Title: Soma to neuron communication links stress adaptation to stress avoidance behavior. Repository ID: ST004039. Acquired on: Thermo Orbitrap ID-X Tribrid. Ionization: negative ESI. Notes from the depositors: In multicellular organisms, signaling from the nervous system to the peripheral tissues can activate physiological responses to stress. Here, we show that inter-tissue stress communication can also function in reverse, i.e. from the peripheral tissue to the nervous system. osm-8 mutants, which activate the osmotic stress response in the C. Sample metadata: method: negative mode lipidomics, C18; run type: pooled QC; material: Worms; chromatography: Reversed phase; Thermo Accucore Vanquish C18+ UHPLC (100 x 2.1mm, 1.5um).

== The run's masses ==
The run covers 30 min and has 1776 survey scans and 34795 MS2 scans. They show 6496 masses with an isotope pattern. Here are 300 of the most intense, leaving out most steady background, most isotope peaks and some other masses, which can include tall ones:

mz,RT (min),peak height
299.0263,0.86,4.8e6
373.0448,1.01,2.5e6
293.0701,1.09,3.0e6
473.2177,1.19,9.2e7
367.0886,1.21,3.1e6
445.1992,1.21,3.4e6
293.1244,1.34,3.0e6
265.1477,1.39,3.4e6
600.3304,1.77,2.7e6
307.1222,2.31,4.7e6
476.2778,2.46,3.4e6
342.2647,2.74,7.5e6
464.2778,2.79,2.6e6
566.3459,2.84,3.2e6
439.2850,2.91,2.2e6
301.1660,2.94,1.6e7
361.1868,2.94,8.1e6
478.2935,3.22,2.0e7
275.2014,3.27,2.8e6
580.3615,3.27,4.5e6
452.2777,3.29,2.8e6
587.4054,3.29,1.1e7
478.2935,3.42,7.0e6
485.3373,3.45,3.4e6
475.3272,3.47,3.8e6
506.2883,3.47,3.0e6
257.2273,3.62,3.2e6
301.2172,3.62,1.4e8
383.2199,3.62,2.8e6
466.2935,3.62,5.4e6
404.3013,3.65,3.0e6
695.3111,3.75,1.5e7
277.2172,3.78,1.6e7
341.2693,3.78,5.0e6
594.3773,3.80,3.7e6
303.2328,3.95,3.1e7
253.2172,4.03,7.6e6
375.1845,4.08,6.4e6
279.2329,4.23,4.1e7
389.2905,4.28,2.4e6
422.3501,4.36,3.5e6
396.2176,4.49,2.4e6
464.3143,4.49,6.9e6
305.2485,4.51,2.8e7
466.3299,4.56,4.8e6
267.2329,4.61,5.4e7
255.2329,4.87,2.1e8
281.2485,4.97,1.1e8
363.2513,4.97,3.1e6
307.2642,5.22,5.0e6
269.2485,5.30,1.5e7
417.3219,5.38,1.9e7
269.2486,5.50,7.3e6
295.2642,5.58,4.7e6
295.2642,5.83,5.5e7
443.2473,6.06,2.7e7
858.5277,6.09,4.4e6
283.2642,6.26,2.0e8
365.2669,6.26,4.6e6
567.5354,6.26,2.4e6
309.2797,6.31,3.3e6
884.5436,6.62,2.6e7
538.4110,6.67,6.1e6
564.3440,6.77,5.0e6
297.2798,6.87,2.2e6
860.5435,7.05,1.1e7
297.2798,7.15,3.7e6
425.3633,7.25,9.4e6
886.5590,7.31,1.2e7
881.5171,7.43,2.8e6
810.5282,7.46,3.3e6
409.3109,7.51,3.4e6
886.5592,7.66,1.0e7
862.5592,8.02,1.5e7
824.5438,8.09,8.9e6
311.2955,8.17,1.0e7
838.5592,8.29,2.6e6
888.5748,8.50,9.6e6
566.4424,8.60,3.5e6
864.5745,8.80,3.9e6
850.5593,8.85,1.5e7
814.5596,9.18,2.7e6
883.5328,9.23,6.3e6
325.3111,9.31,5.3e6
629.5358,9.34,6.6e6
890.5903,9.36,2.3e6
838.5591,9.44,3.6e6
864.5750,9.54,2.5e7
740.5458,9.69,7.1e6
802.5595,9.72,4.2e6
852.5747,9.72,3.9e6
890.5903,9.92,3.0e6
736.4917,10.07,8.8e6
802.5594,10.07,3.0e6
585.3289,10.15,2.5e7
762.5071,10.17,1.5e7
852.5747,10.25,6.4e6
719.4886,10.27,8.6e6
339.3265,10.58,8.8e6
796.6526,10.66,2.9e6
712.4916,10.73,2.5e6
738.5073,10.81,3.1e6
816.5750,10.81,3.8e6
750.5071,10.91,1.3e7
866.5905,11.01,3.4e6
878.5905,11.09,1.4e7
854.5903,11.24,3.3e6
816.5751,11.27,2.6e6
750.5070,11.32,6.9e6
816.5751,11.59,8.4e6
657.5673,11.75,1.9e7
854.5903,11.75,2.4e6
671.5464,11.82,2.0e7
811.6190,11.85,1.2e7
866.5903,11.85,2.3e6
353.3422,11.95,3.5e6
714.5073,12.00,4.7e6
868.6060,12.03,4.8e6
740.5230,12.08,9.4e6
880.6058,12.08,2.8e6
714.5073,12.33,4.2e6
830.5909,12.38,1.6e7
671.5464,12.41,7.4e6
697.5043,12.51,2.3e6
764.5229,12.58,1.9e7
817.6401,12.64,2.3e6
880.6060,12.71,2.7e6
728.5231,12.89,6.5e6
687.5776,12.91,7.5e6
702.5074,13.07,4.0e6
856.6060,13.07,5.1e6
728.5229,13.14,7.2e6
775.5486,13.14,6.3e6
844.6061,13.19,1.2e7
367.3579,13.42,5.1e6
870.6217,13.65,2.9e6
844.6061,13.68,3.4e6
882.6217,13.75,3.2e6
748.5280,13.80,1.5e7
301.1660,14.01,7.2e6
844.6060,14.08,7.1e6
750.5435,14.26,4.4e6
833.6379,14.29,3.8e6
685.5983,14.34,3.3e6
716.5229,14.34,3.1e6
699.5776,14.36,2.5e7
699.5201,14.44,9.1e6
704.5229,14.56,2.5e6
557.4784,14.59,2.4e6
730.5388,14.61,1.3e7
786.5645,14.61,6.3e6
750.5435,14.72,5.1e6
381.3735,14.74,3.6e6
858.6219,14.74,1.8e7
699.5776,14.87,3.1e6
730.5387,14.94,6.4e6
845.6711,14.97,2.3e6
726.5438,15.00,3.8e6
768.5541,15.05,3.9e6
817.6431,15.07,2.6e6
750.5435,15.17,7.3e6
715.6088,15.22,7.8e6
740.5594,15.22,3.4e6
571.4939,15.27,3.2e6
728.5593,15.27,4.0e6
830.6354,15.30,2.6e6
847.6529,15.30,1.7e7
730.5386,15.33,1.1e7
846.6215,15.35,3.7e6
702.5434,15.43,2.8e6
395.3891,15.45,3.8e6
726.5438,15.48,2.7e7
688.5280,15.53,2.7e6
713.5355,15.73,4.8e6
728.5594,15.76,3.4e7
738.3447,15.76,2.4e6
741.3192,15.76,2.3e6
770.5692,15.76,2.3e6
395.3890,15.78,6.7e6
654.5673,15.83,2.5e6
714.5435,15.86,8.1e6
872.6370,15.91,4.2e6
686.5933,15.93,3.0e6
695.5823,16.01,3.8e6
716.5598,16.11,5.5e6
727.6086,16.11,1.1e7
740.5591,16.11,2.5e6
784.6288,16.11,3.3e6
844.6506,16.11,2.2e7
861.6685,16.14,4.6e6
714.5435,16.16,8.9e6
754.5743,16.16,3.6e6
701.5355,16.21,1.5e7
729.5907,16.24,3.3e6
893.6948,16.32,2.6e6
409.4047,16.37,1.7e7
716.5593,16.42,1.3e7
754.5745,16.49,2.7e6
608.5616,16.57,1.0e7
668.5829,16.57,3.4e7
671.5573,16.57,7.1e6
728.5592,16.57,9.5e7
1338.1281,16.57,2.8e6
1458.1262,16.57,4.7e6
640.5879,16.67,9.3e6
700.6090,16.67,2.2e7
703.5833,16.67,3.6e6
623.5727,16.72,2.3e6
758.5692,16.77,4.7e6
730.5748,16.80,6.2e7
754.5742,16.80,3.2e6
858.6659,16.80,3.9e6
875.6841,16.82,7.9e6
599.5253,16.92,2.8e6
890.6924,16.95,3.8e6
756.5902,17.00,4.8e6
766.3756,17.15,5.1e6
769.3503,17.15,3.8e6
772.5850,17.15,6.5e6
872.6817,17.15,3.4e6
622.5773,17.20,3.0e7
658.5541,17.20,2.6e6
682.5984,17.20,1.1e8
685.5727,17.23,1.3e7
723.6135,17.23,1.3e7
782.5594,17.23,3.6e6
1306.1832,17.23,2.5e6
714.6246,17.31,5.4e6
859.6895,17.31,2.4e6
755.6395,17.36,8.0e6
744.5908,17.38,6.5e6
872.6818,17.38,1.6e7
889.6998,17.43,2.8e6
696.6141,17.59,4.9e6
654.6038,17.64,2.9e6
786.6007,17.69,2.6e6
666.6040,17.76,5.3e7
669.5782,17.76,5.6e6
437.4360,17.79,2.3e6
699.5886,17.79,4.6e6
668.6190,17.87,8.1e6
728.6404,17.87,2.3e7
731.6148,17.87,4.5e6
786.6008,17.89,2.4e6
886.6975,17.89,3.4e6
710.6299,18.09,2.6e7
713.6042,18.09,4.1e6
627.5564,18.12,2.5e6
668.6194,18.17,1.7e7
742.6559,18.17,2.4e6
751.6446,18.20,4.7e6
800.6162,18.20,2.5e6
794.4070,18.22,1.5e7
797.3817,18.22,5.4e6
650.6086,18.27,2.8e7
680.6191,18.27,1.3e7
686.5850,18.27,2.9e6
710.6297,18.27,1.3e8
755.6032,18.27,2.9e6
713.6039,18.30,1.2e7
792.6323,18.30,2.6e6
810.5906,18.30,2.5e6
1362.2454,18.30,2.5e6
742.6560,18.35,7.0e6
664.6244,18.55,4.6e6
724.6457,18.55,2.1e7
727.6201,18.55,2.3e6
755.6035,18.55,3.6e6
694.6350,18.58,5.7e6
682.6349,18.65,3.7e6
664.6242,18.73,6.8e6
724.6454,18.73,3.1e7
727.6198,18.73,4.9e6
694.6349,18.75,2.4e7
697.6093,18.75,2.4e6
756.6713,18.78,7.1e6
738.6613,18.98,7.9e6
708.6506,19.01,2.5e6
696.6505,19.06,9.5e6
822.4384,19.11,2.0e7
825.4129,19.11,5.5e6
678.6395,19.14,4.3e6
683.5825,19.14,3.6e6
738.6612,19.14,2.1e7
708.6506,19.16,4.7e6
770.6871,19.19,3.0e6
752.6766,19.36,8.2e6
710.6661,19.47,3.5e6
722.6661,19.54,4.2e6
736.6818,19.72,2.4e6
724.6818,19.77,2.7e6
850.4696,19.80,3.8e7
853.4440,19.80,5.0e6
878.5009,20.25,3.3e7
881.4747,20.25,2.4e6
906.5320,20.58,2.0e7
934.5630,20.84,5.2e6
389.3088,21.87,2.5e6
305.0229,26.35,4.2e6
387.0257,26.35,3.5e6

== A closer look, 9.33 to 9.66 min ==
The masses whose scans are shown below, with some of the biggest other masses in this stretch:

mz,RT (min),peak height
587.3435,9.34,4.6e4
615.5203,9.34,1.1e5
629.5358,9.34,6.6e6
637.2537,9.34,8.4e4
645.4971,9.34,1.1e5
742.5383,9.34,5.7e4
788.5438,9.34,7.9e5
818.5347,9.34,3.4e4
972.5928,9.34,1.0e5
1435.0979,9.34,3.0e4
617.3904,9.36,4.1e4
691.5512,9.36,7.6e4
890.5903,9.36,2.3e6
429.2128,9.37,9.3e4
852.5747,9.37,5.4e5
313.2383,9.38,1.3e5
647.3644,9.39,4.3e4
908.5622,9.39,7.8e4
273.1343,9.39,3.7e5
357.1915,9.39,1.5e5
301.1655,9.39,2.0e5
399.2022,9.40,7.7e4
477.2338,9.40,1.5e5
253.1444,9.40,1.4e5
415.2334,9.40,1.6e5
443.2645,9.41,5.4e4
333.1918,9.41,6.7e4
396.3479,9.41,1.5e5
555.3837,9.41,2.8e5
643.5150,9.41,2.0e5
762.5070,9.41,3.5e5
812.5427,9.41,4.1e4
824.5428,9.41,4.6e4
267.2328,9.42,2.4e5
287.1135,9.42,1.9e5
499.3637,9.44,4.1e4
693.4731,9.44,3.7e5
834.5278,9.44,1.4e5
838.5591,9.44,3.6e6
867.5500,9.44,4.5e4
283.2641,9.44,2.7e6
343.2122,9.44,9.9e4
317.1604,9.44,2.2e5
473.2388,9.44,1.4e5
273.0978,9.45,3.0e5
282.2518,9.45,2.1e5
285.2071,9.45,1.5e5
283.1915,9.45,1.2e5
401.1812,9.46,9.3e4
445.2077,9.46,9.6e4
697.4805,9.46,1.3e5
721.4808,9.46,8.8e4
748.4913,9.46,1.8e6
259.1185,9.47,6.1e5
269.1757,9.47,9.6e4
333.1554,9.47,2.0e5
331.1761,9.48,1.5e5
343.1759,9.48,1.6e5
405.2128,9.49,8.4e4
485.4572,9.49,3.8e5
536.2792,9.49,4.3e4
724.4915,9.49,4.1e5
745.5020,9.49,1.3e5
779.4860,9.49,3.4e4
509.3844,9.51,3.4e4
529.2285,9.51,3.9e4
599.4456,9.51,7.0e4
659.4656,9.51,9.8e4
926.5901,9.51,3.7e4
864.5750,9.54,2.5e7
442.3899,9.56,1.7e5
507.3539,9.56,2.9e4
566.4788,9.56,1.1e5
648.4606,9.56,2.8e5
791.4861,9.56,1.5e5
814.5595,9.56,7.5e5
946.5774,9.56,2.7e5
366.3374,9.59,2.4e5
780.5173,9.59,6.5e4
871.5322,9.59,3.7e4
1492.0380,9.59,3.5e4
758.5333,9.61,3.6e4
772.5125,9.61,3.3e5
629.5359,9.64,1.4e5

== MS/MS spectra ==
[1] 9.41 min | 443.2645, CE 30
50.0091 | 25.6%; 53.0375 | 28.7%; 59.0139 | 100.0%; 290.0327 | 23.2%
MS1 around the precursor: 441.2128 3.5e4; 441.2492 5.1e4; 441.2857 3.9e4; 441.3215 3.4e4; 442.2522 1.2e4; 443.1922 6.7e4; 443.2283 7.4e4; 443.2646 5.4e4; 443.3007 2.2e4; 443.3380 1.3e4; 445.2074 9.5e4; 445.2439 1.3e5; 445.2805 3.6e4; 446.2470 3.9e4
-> Best ion formula, uncertain: C23H39O8-. The spectrum may be mixed.
Peak assignments: 59.0139 C2H3O2-

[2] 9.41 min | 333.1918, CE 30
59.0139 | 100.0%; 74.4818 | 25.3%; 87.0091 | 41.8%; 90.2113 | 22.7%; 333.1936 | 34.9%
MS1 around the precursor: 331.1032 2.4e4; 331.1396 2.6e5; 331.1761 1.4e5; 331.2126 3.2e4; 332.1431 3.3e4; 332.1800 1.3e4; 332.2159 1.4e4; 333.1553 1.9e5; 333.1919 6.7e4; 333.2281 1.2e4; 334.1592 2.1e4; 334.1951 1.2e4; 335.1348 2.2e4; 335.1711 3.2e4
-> Best ion formula, uncertain: C16H29O7-. The spectrum may be mixed.
Peak assignments: 333.1936 C16H29O7- precursor; 87.0091 C3H3O3-; 59.0139 C2H3O2-

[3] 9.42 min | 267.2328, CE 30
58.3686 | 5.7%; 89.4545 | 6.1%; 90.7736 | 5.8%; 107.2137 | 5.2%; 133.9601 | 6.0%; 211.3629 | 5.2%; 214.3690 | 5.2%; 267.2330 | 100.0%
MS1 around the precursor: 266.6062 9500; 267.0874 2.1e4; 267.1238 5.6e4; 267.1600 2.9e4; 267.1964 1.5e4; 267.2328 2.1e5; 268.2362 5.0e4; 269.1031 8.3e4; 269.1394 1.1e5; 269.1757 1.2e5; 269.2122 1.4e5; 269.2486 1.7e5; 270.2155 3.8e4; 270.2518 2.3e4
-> Composition C17H31O2-; not identified further. Possibly formed in the source.

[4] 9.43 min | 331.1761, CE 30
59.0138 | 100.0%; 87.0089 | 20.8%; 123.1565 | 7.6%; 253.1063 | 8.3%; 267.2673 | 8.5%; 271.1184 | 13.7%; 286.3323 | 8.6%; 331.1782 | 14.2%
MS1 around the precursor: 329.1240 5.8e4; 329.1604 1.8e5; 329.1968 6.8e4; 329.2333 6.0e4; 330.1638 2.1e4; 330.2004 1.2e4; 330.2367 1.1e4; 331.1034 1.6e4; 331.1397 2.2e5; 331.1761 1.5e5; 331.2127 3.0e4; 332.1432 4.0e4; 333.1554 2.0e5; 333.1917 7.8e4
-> Composition C16H27O7-; not identified further.
Peak assignments: 331.1782 C16H27O7- precursor; 271.1184 C13H19O6-; 87.0089 C3H3O3-; 59.0138 C2H3O2-

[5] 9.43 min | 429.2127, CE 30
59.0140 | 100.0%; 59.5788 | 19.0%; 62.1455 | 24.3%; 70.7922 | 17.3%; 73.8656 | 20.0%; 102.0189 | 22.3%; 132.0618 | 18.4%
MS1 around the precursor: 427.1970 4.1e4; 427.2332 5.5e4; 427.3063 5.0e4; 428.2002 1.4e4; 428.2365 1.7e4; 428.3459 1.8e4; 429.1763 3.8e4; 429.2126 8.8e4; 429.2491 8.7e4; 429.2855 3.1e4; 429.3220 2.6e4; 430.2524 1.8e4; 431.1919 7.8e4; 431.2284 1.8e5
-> Best ion formula, uncertain: C21H33O9-. This scan alone may not settle the call. Some main peaks are unassigned, so the spectrum may be mixed. The spectrum may be mixed.

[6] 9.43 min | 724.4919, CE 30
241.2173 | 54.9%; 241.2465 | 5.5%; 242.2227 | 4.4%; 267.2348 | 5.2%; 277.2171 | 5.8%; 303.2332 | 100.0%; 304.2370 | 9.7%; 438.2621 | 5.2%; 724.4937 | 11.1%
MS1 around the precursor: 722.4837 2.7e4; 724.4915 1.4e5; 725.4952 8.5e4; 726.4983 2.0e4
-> Ion C40H71NO8P-, likely [M-H]- of C40H72NO8P; structure open. Class: Glycerophospholipids.
Peak assignments: 724.4937 C40H71NO8P- precursor; 438.2621 C20H41NO7P-; 303.2332 C20H31O2-; 277.2171 C18H29O2-; 241.2173 C15H29O2-

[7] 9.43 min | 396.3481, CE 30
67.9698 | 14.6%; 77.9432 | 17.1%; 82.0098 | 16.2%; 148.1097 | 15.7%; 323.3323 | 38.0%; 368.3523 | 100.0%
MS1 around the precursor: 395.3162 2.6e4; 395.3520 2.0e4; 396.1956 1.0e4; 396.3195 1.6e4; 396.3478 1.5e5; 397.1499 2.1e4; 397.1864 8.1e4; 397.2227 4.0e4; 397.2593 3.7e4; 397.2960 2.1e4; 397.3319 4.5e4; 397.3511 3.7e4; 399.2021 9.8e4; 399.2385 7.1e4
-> Best ion formula, uncertain: C24H46NO3-.

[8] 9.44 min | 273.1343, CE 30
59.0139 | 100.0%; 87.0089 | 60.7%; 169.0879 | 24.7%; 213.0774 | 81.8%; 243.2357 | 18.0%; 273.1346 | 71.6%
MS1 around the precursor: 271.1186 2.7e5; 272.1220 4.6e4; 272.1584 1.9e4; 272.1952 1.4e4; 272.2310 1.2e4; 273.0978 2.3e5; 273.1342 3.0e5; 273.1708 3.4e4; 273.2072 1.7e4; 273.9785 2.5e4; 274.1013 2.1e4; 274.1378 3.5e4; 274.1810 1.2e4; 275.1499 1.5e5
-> Composition C13H21O6-; not identified further.
Peak assignments: 273.1346 C13H21O6- precursor; 213.0774 C10H13O5-; 169.0879 C9H13O3-; 87.0089 C3H3O3-; 59.0139 C2H3O2-

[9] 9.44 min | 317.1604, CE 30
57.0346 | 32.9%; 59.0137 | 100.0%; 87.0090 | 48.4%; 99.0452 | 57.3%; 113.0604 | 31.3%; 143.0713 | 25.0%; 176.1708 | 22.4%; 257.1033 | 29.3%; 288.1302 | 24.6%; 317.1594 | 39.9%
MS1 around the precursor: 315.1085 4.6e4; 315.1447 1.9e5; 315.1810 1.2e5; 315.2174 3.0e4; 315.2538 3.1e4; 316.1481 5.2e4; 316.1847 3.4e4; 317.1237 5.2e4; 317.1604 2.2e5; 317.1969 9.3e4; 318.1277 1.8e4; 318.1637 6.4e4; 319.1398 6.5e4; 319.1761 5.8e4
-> Composition C15H25O7-; not identified further.
Peak assignments: 317.1594 C15H25O7- precursor; 257.1033 C12H17O6-; 143.0713 C7H11O3-; 113.0604 C6H9O2-; 99.0452 C5H7O2-; 87.0090 C3H3O3-; 59.0137 C2H3O2-; 57.0346 C3H5O-

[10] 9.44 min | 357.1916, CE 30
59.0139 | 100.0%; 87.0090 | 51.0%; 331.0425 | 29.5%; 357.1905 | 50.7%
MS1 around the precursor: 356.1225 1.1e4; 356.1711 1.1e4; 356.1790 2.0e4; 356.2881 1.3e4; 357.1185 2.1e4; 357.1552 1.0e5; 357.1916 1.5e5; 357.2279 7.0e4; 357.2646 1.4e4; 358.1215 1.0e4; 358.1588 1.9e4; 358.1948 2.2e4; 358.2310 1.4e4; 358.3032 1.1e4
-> Composition C18H29O7-; not identified further.
Peak assignments: 357.1905 C18H29O7- precursor; 87.0090 C3H3O3-; 59.0139 C2H3O2-

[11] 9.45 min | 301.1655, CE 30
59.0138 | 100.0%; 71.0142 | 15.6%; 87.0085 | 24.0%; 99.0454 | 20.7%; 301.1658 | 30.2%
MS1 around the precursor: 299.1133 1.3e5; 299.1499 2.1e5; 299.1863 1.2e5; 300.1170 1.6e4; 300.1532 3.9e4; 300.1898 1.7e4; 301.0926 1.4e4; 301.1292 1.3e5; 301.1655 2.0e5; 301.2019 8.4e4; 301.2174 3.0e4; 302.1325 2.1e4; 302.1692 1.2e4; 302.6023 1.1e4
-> Composition C15H25O6-; not identified further.
Peak assignments: 301.1658 C15H25O6- precursor; 99.0454 C5H7O2-; 87.0085 C3H3O3-; 71.0142 C3H3O2-; 59.0138 C2H3O2-

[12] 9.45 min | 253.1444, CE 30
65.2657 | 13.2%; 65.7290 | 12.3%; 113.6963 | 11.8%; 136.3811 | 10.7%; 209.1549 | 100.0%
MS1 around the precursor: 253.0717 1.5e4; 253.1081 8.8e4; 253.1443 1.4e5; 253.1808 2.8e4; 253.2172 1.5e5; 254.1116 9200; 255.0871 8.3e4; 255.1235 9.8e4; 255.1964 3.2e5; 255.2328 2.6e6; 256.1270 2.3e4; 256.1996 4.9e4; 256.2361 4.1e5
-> Ion C14H21O4-, likely [M-H]- of C14H22O4; structure open. This scan alone may not settle the call. The spectrum may be mixed.
Peak assignments: 209.1549 C13H21O2-
Chance of each structure for C14H22O4 [M-H]-: C=C1C(=O)OC(CCCCCCCC)C1C(=O)O, p=23%; 4-methyl-2-octyl-5-oxo-2H-furan-3-carboxylic acid, CCCCCCCCC1OC(=O)C(C)=C1C(=O)O, p=4%; not listed, p=73%

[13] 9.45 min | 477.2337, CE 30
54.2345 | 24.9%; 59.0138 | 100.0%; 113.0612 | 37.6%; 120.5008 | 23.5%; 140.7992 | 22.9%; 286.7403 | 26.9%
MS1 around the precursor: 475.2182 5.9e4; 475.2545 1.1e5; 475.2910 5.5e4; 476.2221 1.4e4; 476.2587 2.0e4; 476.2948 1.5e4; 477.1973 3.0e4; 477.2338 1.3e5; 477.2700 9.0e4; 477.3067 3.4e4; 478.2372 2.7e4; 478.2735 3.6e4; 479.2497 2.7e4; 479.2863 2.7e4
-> Composition C22H37O11-; not identified further. The spectrum may be mixed.
Peak assignments: 113.0612 C6H9O2-; 59.0138 C2H3O2-

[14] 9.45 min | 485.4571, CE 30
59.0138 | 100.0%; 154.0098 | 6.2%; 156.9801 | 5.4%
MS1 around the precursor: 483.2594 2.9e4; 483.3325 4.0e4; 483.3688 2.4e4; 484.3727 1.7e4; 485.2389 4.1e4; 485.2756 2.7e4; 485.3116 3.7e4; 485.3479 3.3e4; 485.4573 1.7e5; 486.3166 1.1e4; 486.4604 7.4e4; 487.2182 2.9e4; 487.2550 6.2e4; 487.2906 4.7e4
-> Best ion formula, uncertain: C30H61O4-.
Peak assignments: 59.0138 C2H3O2-

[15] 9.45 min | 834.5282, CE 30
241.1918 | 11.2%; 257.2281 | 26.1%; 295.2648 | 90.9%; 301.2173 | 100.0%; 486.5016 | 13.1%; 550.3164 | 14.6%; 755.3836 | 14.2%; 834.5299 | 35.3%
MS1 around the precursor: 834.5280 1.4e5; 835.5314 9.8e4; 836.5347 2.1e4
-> Best ion formula, uncertain: C46H77NO10P-. This scan alone may not settle the call.
Peak assignments: 834.5299 C46H77NO10P- precursor; 550.3164 C26H49NO9P-; 301.2173 C20H29O2-; 295.2648 C19H35O2-; 257.2281 C19H29-

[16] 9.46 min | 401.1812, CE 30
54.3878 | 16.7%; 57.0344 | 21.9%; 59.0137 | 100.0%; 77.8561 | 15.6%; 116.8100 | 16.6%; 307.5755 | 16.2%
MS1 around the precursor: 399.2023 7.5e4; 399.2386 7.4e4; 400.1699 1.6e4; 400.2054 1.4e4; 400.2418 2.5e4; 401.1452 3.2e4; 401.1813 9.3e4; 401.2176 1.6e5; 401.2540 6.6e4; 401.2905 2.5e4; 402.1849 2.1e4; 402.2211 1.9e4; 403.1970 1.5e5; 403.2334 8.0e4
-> Composition C19H29O9-; not identified further. The spectrum may be mixed.
Peak assignments: 59.0137 C2H3O2-; 57.0344 C3H5O-

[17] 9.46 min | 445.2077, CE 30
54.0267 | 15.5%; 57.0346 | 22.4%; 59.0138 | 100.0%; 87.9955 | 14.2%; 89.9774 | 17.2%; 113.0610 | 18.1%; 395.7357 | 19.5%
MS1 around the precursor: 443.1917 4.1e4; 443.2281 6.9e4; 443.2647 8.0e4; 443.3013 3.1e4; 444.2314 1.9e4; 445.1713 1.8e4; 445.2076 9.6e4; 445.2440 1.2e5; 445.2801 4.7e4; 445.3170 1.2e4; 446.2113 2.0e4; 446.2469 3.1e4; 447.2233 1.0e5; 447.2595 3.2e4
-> Best ion formula, uncertain: C21H33O10-. The spectrum may be mixed.
Peak assignments: 113.0610 C6H9O2-; 59.0138 C2H3O2-; 57.0346 C3H5O-

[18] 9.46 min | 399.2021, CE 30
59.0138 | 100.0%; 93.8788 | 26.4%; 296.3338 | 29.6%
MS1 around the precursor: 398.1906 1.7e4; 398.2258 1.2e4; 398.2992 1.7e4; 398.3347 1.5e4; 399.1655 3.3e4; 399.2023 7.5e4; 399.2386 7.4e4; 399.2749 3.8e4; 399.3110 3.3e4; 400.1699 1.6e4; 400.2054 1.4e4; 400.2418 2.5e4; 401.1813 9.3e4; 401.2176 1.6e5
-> Best ion formula, uncertain: C20H31O8-. The spectrum may be mixed.
Peak assignments: 59.0138 C2H3O2-

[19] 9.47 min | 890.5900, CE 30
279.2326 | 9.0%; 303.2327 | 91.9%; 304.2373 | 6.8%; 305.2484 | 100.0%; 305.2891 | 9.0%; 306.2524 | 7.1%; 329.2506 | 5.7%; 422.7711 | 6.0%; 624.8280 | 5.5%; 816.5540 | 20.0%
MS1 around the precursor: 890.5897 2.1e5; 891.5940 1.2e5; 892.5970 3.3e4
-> phosphatidylcholine; PC 20:3_20:4; C48H82NO8P; [M+CH3COO]-.
Peak assignments: 816.5540 C47H79NO8P-; 305.2484 C20H33O2-; 303.2327 C20H31O2-; 279.2326 C18H31O2-

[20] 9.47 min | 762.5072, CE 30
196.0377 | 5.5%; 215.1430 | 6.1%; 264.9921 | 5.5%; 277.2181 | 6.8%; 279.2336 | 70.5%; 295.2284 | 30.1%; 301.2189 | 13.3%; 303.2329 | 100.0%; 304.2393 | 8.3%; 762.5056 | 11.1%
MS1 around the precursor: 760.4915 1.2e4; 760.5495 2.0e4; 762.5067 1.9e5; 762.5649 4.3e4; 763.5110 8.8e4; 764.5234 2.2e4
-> [M-H]- of PE 18:2_20:4, C43H74NO8P (rule-based lipid annotation).
Peak assignments: 762.5056 C43H73NO8P- precursor; 303.2329 C20H31O2-; 295.2284 C18H31O3-; 279.2336 C18H31O2-; 277.2181 C18H29O2-; 196.0377 C5H11NO5P-

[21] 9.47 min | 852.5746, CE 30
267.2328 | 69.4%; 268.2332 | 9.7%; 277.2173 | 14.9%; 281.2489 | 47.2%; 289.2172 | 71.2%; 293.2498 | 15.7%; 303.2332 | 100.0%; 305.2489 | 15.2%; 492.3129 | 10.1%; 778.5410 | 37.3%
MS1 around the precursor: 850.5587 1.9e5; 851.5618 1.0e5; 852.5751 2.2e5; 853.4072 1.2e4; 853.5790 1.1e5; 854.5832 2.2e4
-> Fragments are those of a phosphatidylcholine. Mass fits PC 37:5, C45H80NO8P, as [M+CH3COO]-.
Peak assignments: 778.5410 C44H77NO8P-; 305.2489 C20H33O2-; 303.2332 C20H31O2-; 289.2172 C19H29O2-; 281.2489 C18H33O2-; 277.2173 C18H29O2-; 267.2328 C17H31O2-

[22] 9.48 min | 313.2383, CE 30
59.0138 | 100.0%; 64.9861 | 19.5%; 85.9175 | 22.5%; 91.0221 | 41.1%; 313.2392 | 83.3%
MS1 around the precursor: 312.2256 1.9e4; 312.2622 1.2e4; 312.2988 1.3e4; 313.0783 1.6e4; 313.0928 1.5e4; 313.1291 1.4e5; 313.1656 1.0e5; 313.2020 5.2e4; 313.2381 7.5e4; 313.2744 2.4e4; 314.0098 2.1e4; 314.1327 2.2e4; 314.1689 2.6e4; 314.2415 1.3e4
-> Composition C18H33O4-; not identified further.
Peak assignments: 313.2392 C18H33O4- precursor; 59.0138 C2H3O2-

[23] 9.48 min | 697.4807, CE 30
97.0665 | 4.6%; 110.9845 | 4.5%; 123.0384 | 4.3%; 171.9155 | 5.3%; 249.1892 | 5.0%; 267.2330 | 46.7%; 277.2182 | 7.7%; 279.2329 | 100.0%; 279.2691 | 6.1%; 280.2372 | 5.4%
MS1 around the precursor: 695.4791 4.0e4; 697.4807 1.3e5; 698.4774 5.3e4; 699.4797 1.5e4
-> Ion C39H70O8P-, likely [M-H]- of C39H71O8P; structure open. Class: Glycerophospholipids.
Peak assignments: 279.2691 C19H35O-; 279.2329 C18H31O2-; 277.2182 C18H29O2-; 267.2330 C17H31O2-; 110.9845 CH4O4P-; 97.0665 C6H9O-
Chance of each structure for C39H71O8P [M-H]-: CCCCCC=CCC=CCCCCCCCC(=O)OC(COC(=O)CCCCCCCC=CCCCCCCC)COP(=O)(O)OC, p=44%; CCC=CCC=CCC=CCCCCCCCCCC(=O)OC(COC(=O)CCCCCCCCCCCCCC)COP(=O)(O)OC, p=7%; CCCCC=CCC=CCCCCCCCC(=O)OC(COC(=O)CCCCCCCC=CCCCCCCCC)COP(=O)(O)OC, p=4%; not listed, p=45%

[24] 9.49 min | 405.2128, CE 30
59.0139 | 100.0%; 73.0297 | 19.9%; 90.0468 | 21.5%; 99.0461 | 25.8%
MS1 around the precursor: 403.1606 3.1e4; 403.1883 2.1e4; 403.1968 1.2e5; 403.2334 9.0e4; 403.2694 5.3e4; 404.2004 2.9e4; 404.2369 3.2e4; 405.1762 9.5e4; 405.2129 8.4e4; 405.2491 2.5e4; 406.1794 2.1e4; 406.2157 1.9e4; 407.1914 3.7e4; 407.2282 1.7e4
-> Composition C19H33O9-; not identified further.
Peak assignments: 99.0461 C5H7O2-; 90.0468 C7H6-•; 73.0297 C3H5O2-; 59.0139 C2H3O2-

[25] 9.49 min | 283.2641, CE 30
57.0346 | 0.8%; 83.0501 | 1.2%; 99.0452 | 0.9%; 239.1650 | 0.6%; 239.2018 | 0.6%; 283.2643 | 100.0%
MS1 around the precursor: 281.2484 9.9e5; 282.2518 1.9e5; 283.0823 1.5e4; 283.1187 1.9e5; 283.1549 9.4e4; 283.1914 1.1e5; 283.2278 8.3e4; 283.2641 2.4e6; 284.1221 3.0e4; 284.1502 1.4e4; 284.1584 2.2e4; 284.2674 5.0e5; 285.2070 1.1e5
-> Composition C18H35O2-; not identified further. Class: Fatty Acyls. Possibly formed in the source.
Peak assignments: 283.2643 C18H35O2- precursor; 239.2018 C15H27O2-; 99.0452 C5H7O2-; 83.0501 C5H7O-; 57.0346 C3H5O-

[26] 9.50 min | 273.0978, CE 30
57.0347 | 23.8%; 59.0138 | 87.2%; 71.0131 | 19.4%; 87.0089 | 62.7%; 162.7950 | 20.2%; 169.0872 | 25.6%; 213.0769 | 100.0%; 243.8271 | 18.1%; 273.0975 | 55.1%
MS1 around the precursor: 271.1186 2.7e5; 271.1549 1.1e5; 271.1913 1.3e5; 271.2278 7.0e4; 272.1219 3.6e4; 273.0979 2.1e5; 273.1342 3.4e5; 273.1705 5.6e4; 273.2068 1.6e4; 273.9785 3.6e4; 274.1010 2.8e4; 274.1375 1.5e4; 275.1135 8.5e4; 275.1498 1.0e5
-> Composition C12H17O7-; not identified further.
Peak assignments: 273.0975 C12H17O7- precursor; 213.0769 C10H13O5-; 169.0872 C9H13O3-; 87.0089 C3H3O3-; 71.0131 C3H3O2-; 59.0138 C2H3O2-; 57.0347 C3H5O-

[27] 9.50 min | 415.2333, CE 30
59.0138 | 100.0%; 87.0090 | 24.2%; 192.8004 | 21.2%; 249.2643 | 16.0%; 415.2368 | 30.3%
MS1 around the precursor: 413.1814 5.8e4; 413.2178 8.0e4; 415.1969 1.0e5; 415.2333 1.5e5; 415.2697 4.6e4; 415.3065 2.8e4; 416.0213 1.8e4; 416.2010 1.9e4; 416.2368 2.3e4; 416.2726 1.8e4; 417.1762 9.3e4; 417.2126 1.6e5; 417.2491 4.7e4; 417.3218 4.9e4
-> Composition C21H35O8-; not identified further.
Peak assignments: 415.2368 C21H35O8- precursor; 87.0090 C3H3O3-; 59.0138 C2H3O2-

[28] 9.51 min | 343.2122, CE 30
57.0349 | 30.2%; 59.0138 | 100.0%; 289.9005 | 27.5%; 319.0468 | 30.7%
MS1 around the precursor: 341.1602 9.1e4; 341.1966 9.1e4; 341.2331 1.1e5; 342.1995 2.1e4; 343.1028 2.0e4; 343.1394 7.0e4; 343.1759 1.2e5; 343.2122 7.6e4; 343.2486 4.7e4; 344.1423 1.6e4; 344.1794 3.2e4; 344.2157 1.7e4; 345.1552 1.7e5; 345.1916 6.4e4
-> Composition C18H31O6-; not identified further.
Peak assignments: 59.0138 C2H3O2-; 57.0349 C3H5O-

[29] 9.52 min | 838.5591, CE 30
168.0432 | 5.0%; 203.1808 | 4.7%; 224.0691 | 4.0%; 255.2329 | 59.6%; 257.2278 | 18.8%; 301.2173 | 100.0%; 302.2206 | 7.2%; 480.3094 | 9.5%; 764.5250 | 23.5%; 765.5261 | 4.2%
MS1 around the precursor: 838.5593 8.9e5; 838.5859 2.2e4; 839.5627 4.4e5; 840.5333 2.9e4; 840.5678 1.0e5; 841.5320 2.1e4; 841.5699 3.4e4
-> PC 16:0_20:5, C44H78NO8P, [M+CH3COO]-; phosphatidylcholine by its class-specific fragments.
Peak assignments: 764.5250 C43H75NO8P-; 480.3094 C23H47NO7P-; 301.2173 C20H29O2-; 257.2278 C19H29-; 255.2329 C16H31O2-; 224.0691 C7H15NO5P-; 203.1808 C15H23-; 168.0432 C4H11NO4P-

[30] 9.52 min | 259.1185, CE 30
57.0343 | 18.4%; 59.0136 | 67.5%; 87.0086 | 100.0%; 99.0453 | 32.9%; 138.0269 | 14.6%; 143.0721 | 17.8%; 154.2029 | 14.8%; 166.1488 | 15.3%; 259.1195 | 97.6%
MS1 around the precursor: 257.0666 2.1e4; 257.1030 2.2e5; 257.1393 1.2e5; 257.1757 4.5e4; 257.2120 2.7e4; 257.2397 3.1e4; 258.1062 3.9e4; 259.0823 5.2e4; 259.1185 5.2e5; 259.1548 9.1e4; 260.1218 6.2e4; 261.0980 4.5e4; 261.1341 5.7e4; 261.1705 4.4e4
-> Composition C12H19O6-; not identified further.
Peak assignments: 259.1195 C12H19O6- precursor; 143.0721 C7H11O3-; 99.0453 C5H7O2-; 87.0086 C3H3O3-; 59.0136 C2H3O2-; 57.0343 C3H5O-

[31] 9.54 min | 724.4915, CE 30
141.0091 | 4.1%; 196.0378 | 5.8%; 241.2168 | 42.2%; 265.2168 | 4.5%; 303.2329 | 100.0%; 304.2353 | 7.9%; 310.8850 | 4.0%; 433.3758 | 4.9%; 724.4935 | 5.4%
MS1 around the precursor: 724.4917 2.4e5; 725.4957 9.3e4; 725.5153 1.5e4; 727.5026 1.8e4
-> The fragments point to phosphatidylethanolamine: PE 15:0_20:4, C40H72NO8P, [M-H]-.
Peak assignments: 724.4935 C40H71NO8P- precursor; 303.2329 C20H31O2-; 265.2168 C17H29O2-; 241.2168 C15H29O2-; 196.0378 C5H11NO5P-

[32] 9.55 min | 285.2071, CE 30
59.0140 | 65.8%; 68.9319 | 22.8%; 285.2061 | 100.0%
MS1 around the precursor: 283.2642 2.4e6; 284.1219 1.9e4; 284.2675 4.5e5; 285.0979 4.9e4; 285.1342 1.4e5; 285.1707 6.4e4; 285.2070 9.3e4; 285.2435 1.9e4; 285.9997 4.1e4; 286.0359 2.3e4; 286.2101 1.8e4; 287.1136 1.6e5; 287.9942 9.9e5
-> Composition C16H29O4-; not identified further. This scan alone may not settle the call. The spectrum may be mixed.
Peak assignments: 285.2061 C16H29O4- precursor; 59.0140 C2H3O2-

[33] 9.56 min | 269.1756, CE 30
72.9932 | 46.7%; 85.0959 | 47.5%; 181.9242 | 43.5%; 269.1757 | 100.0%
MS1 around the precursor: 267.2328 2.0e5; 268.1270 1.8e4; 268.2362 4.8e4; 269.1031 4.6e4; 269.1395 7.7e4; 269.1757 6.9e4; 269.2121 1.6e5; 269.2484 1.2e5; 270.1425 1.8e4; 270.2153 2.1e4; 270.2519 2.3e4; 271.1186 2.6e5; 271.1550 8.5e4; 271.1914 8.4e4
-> Best ion formula, uncertain: C15H25O4-. The spectrum may be mixed.

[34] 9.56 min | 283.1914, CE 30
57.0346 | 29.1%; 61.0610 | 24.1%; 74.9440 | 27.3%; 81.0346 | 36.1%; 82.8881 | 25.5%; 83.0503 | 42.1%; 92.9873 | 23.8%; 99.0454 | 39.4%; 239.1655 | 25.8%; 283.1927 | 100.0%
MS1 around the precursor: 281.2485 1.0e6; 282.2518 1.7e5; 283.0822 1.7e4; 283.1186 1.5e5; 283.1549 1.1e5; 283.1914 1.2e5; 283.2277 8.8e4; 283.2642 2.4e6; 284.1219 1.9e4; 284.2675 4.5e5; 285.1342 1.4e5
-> Best ion formula, uncertain: C16H27O4-. The spectrum may be mixed.
Peak assignments: 283.1927 C16H27O4- precursor; 239.1655 C14H23O3-; 99.0454 C5H7O2-; 83.0503 C5H7O-; 81.0346 C5H5O-; 57.0346 C3H5O-

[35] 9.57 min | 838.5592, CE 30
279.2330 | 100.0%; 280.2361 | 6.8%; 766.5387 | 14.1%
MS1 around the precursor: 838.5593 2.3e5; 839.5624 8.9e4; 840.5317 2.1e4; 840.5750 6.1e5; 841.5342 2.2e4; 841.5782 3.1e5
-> Best ion formula, uncertain: C46H81NO10P-.
Peak assignments: 766.5387 C43H77NO8P-; 279.2330 C18H31O2-

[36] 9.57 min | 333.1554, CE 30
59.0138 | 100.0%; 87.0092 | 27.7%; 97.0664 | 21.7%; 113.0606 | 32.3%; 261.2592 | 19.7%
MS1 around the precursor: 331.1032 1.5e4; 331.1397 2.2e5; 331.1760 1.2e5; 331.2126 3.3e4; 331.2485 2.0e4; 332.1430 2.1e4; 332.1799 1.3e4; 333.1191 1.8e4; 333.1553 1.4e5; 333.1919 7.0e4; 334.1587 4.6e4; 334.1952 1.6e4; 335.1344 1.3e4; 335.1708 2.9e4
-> Composition C15H25O8-; not identified further.
Peak assignments: 113.0606 C6H9O2-; 97.0664 C6H9O-; 87.0092 C3H3O3-; 59.0138 C2H3O2-

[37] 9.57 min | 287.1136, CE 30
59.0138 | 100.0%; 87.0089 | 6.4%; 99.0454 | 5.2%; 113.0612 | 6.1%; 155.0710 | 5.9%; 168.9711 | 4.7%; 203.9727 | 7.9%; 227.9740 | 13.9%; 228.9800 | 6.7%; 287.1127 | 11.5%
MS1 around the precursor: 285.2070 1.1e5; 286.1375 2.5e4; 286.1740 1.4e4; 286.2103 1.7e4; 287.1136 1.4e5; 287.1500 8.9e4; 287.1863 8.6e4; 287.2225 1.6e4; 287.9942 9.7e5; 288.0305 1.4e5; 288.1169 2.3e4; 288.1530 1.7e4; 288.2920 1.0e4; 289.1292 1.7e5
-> Best ion formula, uncertain: C13H19O7-. The spectrum may be mixed.
Peak assignments: 287.1127 C13H19O7- precursor; 155.0710 C8H11O3-; 113.0612 C6H9O2-; 99.0454 C5H7O2-; 87.0089 C3H3O3-; 59.0138 C2H3O2-

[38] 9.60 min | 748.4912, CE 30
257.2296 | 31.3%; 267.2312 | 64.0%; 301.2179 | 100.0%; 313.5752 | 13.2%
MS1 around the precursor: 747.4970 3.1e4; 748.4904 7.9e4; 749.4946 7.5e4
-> Best ion formula, uncertain: C42H71NO8P-. This scan alone may not settle the call.

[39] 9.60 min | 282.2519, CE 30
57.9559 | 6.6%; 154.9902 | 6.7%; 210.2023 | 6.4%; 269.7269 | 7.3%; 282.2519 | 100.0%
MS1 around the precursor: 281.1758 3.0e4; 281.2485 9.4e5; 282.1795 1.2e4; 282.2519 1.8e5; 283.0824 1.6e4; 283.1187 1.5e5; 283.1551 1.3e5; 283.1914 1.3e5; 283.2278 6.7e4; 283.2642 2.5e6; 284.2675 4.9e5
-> Best ion formula, uncertain: C18H33O2-. The selected precursor is its M+1 isotope peak.

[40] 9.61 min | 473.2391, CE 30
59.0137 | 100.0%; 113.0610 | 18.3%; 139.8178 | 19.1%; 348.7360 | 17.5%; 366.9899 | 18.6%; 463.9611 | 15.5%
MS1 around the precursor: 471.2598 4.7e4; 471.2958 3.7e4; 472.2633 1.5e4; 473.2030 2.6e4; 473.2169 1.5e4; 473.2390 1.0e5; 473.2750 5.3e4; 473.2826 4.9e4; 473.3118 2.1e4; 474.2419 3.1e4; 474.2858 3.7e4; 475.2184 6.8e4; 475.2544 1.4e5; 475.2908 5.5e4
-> Best ion formula, uncertain: C23H37O10-. This scan alone may not settle the call. The spectrum may be mixed.
Peak assignments: 113.0610 C6H9O2-; 59.0137 C2H3O2-

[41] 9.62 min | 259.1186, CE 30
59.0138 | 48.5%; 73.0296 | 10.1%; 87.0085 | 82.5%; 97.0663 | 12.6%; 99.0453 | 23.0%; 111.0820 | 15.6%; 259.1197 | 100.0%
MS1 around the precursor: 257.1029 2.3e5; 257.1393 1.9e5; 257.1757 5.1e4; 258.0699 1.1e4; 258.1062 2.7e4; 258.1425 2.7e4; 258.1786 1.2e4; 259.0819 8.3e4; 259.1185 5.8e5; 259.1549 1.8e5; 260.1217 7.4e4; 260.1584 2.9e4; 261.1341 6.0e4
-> Composition C12H19O6-; not identified further.
Peak assignments: 259.1197 C12H19O6- precursor; 111.0820 C7H11O-; 99.0453 C5H7O2-; 97.0663 C6H9O-; 87.0085 C3H3O3-; 73.0296 C3H5O2-; 59.0138 C2H3O2-

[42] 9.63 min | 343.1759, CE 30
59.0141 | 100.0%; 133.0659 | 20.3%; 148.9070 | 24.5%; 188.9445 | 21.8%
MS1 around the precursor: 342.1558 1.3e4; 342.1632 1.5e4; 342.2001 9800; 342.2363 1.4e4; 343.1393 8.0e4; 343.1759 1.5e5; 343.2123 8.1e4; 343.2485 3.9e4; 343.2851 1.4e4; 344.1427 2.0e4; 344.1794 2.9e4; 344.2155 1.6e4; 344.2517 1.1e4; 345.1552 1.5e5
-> Composition C17H27O7-; not identified further.
Peak assignments: 133.0659 C9H9O-; 59.0141 C2H3O2-

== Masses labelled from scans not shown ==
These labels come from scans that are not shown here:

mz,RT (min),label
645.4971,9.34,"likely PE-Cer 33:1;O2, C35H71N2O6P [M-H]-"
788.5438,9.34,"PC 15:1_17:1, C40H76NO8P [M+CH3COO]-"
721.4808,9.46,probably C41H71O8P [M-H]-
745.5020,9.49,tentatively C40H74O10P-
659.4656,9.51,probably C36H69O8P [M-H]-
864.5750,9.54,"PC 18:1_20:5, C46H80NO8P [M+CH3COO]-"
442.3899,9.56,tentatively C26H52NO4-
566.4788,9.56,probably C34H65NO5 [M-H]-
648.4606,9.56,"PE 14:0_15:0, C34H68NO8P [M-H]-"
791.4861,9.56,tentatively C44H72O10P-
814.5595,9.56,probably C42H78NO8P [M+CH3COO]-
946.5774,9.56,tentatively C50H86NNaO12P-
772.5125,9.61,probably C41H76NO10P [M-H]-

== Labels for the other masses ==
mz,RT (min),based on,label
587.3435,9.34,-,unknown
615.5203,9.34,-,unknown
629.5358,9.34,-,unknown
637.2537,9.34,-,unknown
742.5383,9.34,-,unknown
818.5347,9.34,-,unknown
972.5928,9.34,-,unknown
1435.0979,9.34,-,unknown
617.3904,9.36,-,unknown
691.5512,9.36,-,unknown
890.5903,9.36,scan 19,"PC 20:3_20:4, C48H82NO8P [M+CH3COO]-"
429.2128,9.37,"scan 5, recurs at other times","tentatively C21H33O9- (the spectrum may be mixed) (perhaps background, or a peak's tail)"
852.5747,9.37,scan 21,"PC 37:5, C45H80NO8P [M+CH3COO]-"
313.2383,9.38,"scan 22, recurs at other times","C18H33O4- (perhaps background, or a peak's tail)"
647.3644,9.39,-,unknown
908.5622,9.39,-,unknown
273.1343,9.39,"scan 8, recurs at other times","C13H21O6- (perhaps background, or a peak's tail)"
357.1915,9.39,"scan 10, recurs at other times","C18H29O7- (perhaps background, or a peak's tail)"
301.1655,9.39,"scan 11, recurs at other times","C15H25O6- (perhaps background, or a peak's tail)"
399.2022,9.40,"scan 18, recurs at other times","tentatively C20H31O8- (the spectrum may be mixed) (perhaps background, or a peak's tail)"
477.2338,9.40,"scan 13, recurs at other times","C22H37O11- (the spectrum may be mixed) (perhaps background, or a peak's tail)"
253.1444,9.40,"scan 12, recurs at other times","probably C14H22O4 [M-H]- (the spectrum may be mixed) (perhaps background, or a peak's tail)"
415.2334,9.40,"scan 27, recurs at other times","C21H35O8- (perhaps background, or a peak's tail)"
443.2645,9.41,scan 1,tentatively C23H39O8- (the spectrum may be mixed)
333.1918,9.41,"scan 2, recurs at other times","tentatively C16H29O7- (the spectrum may be mixed) (perhaps background, or a peak's tail)"
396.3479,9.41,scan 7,tentatively C24H46NO3-
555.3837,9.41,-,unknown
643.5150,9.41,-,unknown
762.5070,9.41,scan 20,"PE 18:2_20:4, C43H74NO8P [M-H]-"
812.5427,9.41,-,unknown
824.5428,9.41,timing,probably [M+HCOO]- of the molecule that gives 838.5591 (PC 16:0_20:5)
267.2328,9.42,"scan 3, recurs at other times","probably C17H31O2- (perhaps background, or a peak's tail)"
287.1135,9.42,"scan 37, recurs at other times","tentatively C13H19O7- (the spectrum may be mixed) (perhaps background, or a peak's tail)"
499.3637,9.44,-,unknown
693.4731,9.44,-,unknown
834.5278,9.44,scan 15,tentatively C46H77NO10P-
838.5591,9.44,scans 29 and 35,"PC 16:0_20:5, C44H78NO8P [M+CH3COO]-"
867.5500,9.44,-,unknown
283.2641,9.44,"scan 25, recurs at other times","C18H35O2- (perhaps background, or a peak's tail)"
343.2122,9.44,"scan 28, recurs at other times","C18H31O6- (perhaps background, or a peak's tail)"
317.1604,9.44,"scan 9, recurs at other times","C15H25O7- (perhaps background, or a peak's tail)"
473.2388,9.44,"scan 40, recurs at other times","tentatively C23H37O10- (the spectrum may be mixed) (perhaps background, or a peak's tail)"
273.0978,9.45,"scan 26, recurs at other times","C12H17O7- (perhaps background, or a peak's tail)"
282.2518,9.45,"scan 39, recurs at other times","perhaps an isotope peak of C18H33O2- (perhaps background, or a peak's tail)"
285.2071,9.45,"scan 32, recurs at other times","probably C16H29O4- (the spectrum may be mixed) (perhaps background, or a peak's tail)"
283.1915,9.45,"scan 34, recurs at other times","tentatively C16H27O4- (the spectrum may be mixed) (perhaps background, or a peak's tail)"
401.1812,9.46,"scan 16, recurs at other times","C19H29O9- (the spectrum may be mixed) (perhaps background, or a peak's tail)"
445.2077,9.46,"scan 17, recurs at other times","tentatively C21H33O10- (the spectrum may be mixed) (perhaps background, or a peak's tail)"
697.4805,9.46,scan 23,probably C39H71O8P [M-H]-
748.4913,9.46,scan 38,tentatively C42H71NO8P-
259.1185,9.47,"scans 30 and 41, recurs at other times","C12H19O6- (perhaps background, or a peak's tail)"
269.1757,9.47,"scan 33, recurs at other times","tentatively C15H25O4- (the spectrum may be mixed) (perhaps background, or a peak's tail)"
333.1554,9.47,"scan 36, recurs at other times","C15H25O8- (perhaps background, or a peak's tail)"
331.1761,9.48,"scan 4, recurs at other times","C16H27O7- (perhaps background, or a peak's tail)"
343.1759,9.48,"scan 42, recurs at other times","C17H27O7- (perhaps background, or a peak's tail)"
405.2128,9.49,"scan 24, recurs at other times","C19H33O9- (perhaps background, or a peak's tail)"
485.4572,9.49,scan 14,tentatively C30H61O4-
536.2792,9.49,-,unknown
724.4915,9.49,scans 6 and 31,"PE 15:0_20:4, C40H72NO8P [M-H]-"
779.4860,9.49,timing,probably [M-H+CH3COONa]- of the molecule that gives 697.4805 (C39H71O8P)
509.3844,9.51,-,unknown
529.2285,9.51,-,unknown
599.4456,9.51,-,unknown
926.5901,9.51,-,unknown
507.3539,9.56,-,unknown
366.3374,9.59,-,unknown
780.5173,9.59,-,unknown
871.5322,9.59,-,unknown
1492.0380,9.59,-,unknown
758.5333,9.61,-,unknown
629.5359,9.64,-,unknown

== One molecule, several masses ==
- At 9.44 min, 2 masses probably come from one molecule, PC 16:0_20:5 (C44H78NO8P): 838.5591 [M+CH3COO]- and 824.5428 [M+HCOO]-.
- At 9.46 min, 2 masses probably come from one molecule, C39H71O8P: 697.4805 [M-H]- and 779.4860 [M-H+CH3COONa]-.